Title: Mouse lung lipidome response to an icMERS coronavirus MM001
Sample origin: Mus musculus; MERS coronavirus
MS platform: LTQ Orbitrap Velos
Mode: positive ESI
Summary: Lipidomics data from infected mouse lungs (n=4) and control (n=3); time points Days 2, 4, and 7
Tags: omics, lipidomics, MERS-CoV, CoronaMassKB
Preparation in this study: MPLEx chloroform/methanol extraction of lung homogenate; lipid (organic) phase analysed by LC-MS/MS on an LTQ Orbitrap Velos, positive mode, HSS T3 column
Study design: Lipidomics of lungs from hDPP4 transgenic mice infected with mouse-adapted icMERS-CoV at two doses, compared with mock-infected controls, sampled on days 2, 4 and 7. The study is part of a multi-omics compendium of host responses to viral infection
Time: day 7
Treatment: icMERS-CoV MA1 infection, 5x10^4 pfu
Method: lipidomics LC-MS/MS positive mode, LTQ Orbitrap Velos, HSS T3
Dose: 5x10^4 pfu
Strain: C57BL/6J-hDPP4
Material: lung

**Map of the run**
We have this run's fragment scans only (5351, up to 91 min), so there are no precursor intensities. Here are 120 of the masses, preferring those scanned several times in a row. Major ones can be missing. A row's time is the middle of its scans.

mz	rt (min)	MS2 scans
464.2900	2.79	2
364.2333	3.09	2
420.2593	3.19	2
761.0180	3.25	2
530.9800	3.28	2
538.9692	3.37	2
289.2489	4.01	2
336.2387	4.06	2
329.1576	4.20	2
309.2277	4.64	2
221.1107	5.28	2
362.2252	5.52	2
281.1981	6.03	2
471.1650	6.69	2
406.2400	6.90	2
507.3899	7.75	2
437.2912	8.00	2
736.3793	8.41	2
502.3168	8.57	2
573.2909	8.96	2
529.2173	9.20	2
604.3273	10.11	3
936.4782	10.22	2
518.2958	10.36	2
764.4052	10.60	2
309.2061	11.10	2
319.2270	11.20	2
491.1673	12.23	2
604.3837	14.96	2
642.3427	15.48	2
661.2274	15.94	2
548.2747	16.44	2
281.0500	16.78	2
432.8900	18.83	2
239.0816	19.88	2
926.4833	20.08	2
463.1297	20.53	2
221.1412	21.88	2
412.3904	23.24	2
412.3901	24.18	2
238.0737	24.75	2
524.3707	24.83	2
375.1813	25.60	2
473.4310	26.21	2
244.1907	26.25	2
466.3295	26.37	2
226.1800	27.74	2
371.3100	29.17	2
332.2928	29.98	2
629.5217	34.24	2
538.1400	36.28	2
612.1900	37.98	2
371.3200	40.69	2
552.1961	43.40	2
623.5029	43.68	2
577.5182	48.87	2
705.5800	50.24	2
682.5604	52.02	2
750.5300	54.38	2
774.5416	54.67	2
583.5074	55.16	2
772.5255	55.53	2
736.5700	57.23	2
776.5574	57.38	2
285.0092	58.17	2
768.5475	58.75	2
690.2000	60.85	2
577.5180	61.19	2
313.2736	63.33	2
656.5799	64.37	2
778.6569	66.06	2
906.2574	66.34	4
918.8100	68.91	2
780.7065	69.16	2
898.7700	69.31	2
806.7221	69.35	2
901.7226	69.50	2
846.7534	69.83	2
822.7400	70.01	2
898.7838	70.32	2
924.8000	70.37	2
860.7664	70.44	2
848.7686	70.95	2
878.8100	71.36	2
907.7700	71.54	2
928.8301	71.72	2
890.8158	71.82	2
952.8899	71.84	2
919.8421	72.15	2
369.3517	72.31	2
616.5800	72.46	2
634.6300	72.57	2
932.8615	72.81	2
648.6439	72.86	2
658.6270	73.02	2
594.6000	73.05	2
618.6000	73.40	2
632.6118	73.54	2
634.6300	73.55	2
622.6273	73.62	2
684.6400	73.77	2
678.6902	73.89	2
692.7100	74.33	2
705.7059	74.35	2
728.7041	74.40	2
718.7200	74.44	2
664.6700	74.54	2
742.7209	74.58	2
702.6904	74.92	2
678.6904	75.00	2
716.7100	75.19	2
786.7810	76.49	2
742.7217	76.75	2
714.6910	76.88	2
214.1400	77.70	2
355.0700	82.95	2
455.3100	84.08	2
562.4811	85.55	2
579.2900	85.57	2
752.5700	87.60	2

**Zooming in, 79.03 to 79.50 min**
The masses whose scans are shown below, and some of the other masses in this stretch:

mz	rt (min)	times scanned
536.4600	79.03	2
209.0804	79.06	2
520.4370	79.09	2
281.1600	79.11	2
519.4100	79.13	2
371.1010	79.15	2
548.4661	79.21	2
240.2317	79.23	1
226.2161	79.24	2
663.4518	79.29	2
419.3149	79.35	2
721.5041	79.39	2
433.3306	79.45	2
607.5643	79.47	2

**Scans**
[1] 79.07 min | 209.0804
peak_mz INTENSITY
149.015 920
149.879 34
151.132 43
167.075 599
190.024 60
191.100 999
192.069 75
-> Ion formula C11H13O4+; adduct and structure open. This scan alone may not settle the call. Much of the strong signal is not assigned to this ion.

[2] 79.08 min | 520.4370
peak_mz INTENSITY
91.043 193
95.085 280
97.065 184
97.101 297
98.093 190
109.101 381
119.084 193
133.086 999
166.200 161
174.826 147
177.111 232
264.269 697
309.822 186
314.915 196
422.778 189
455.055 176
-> Candidate ion formulas, none certain: C32H58NO4+, score 0.30. By mass alone: 109.101 C8H13+, 97.101 C7H13+, 95.085 C7H11+.

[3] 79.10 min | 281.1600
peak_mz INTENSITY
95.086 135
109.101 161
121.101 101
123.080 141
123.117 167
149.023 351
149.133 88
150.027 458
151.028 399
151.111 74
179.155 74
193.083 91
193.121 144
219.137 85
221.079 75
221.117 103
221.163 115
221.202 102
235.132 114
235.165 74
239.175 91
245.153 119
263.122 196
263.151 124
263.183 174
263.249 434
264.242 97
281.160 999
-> Mass differences fit H2O to 263.151.

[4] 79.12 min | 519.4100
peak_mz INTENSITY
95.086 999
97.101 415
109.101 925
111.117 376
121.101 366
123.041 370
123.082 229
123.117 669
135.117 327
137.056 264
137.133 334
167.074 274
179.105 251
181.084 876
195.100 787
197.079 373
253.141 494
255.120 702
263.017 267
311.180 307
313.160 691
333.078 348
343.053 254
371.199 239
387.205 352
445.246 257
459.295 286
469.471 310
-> By mass alone: 137.133 C10H17+, 135.117 C10H15+, 123.117 C9H15+, 121.101 C9H13+, 111.117 C8H15+, 109.101 C8H13+, 97.101 C7H13+, 95.086 C7H11+.

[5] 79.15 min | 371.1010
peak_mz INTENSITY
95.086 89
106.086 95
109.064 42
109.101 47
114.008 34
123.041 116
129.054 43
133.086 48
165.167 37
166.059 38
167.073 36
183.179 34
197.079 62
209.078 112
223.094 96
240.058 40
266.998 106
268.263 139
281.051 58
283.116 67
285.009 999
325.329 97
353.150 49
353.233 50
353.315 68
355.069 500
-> Reads as siloxane background ion. (p = 0.95)

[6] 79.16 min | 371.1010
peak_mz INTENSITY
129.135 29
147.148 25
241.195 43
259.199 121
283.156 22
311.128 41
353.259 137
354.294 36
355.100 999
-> Reads as siloxane background ion. This scan alone may not settle the call. (p = 0.93)

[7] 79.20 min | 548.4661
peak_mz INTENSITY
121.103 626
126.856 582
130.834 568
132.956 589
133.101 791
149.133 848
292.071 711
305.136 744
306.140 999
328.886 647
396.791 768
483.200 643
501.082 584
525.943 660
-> Tentative composition C34H62NO4+.

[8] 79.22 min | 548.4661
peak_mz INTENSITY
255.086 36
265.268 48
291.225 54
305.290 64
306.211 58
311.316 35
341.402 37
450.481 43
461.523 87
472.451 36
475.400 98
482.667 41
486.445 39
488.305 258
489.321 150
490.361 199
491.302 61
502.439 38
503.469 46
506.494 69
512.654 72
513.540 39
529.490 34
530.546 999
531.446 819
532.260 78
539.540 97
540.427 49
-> Tentative composition C34H62NO4+.

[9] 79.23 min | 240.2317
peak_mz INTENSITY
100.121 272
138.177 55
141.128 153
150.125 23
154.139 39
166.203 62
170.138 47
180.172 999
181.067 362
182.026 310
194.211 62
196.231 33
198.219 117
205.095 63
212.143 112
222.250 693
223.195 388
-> Tentative composition C15H30NO+. Much of the strong signal is not assigned to this ion.

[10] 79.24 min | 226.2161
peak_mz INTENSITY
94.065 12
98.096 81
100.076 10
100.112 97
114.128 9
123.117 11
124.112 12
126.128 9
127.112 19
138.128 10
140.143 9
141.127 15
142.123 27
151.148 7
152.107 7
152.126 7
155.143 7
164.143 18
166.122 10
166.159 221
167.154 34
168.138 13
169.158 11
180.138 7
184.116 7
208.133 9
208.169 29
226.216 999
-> C14H28NO+; most likely C14H27NO as [M+H]+. No structure assigned. (p = 0.86).
Assigned peaks: 94.065 C6H8N+ | 98.096 C6H12N+ (C8H16O lost) | 100.076 C5H10NO+ (C9H18 lost) | 100.112 C6H14N+ (C8H14O lost) | 123.117 C9H15+ (C5H13NO lost) | 124.112 C8H14N+ (C6H14O lost) | 127.112 C8H15O+ (C6H13N lost) | 138.128 C9H16N+ (C5H12O lost) | 140.143 C9H18N+ (C5H10O lost) | 141.127 C9H17O+ (C5H11N lost) | 142.123 C8H16NO+ (C6H12 lost) | 164.143 C11H18N+ | 166.159 C11H20N+ (C3H8O lost) | 168.138 C10H18NO+ (C4H10 lost) | 226.216 C14H28NO+ precursor

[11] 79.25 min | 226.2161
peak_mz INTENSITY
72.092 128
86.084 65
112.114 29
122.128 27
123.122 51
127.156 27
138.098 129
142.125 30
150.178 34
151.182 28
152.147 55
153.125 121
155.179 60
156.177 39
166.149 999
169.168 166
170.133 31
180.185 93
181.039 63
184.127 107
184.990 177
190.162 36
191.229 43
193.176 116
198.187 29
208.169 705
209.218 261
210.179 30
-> Ion formula C14H28NO+; adduct and structure open. This scan alone may not settle the call. Much of the strong signal is not assigned to this ion.

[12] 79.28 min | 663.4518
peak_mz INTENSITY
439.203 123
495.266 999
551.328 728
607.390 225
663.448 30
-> [M+H]+ of C42H63O4P, probably Tris(2,4-di-tert-butylphenyl)phosphate, CC(C)(C)c1ccc(OP(=O)(Oc2ccc(C(C)(C)C)cc2C(C)(C)C)Oc2ccc(C(C)(C)C)cc2C(C)(C)C)c(C(C)(C)C)c1. (p = 0.80).
Assigned peaks: 439.203 C26H32O4P+ | 495.266 C30H40O4P+ (C12H24 lost) | 551.328 C34H48O4P+ (C8H16 lost) | 607.390 C38H56O4P+ (C4H8 lost) | 663.448 C42H64O4P+ precursor
Structure candidates for C42H63O4P [M+H]+, most likely first: Tris(2,4-di-tert-butylphenyl)phosphate, CC(C)(C)c1ccc(OP(=O)(Oc2ccc(C(C)(C)C)cc2C(C)(C)C)Oc2ccc(C(C)(C)C)cc2C(C)(C)C)c(C(C)(C)C)c1 0.80 | tris(3,5-ditert-butylphenyl) phosphate, CC(C)(C)c1cc(OP(=O)(Oc2cc(C(C)(C)C)cc(C(C)(C)C)c2)Oc2cc(C(C)(C)C)cc(C(C)(C)C)c2)cc(C(C)(C)C)c1 0.04 | something else 0.16

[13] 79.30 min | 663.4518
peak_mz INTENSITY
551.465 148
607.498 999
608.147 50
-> Ion formula C42H64O4P+; adduct and structure open. This scan alone may not settle the call. Much of the strong signal is not assigned to this ion.

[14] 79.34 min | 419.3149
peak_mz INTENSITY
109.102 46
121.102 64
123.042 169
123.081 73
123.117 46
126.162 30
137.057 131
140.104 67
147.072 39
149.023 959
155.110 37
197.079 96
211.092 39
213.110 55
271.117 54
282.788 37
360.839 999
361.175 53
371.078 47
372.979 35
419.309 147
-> C26H43O4+; most likely C26H42O4 as [M+H]+. No structure assigned.

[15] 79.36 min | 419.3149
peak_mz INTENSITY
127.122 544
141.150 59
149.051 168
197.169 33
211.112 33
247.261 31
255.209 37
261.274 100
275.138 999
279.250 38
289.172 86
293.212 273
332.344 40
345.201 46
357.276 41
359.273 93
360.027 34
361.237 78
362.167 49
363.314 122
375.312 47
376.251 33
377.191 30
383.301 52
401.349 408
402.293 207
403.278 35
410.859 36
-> Tentative composition C26H43O4+. This scan alone may not settle the call. Much of the strong signal is not assigned to this ion.

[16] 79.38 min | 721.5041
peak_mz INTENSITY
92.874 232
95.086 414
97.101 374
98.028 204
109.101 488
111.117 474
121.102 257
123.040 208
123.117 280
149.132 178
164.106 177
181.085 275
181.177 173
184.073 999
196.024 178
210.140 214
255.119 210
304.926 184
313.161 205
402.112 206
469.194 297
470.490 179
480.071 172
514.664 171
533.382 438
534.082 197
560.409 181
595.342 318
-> By mass alone: 123.117 C9H15+, 121.102 C9H13+, 111.117 C8H15+, 109.101 C8H13+, 97.101 C7H13+, 95.086 C7H11+.

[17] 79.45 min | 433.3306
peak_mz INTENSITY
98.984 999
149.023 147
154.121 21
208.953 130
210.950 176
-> Tentative composition C27H45O4+. This scan alone may not settle the call. Much of the strong signal is not assigned to this ion.

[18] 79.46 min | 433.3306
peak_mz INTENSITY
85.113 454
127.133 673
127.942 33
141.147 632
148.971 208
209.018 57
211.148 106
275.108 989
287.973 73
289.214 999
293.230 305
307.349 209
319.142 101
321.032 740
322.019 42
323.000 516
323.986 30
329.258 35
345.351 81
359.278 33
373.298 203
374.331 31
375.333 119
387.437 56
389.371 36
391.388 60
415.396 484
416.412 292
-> Tentative composition C27H45O4+. Much of the strong signal is not assigned to this ion.

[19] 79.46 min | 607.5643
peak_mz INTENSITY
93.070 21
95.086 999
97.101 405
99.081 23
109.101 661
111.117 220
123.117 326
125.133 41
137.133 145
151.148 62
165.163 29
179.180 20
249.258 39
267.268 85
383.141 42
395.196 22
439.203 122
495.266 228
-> Ion formula C39H75O4+; adduct and structure open. (p = 1.00).
Assigned peaks: 95.086 C7H11+ | 97.101 C7H13+ | 109.101 C8H13+ | 111.117 C8H15+ | 123.117 C9H15+ | 125.133 C9H17+ | 137.133 C10H17+ | 151.148 C11H19+ | 267.268 C18H35O+

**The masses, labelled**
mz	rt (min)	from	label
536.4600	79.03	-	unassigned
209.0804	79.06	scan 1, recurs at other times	probably C11H13O4+ (the spectrum may be mixed) (perhaps background, or a peak's tail)
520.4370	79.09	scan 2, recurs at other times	unassigned (perhaps background, or a peak's tail)
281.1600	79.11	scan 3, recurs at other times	unassigned (perhaps background, or a peak's tail)
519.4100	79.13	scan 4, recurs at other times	unassigned (perhaps background, or a peak's tail)
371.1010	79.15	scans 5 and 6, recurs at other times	probably a siloxane background ion (perhaps background, or a peak's tail)
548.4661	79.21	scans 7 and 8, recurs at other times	tentatively C34H62NO4+ (perhaps background, or a peak's tail)
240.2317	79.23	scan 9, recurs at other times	tentatively C15H30NO+ (the spectrum may be mixed) (perhaps background, or a peak's tail)
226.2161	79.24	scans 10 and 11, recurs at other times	probably C14H27NO [M+H]+ (perhaps background, or a peak's tail)
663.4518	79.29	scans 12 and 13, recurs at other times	likely Tris(2,4-di-tert-butylphenyl)phosphate, C42H63O4P [M+H]+, usually a lab contaminant (perhaps background, or a peak's tail)
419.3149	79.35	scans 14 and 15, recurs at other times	probably C26H42O4 [M+H]+ (perhaps background, or a peak's tail)
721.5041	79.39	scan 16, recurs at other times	unassigned (perhaps background, or a peak's tail)
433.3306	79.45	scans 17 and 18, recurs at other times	tentatively C27H45O4+ (the spectrum may be mixed) (perhaps background, or a peak's tail)
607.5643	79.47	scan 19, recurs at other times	C39H75O4+ (perhaps background, or a peak's tail)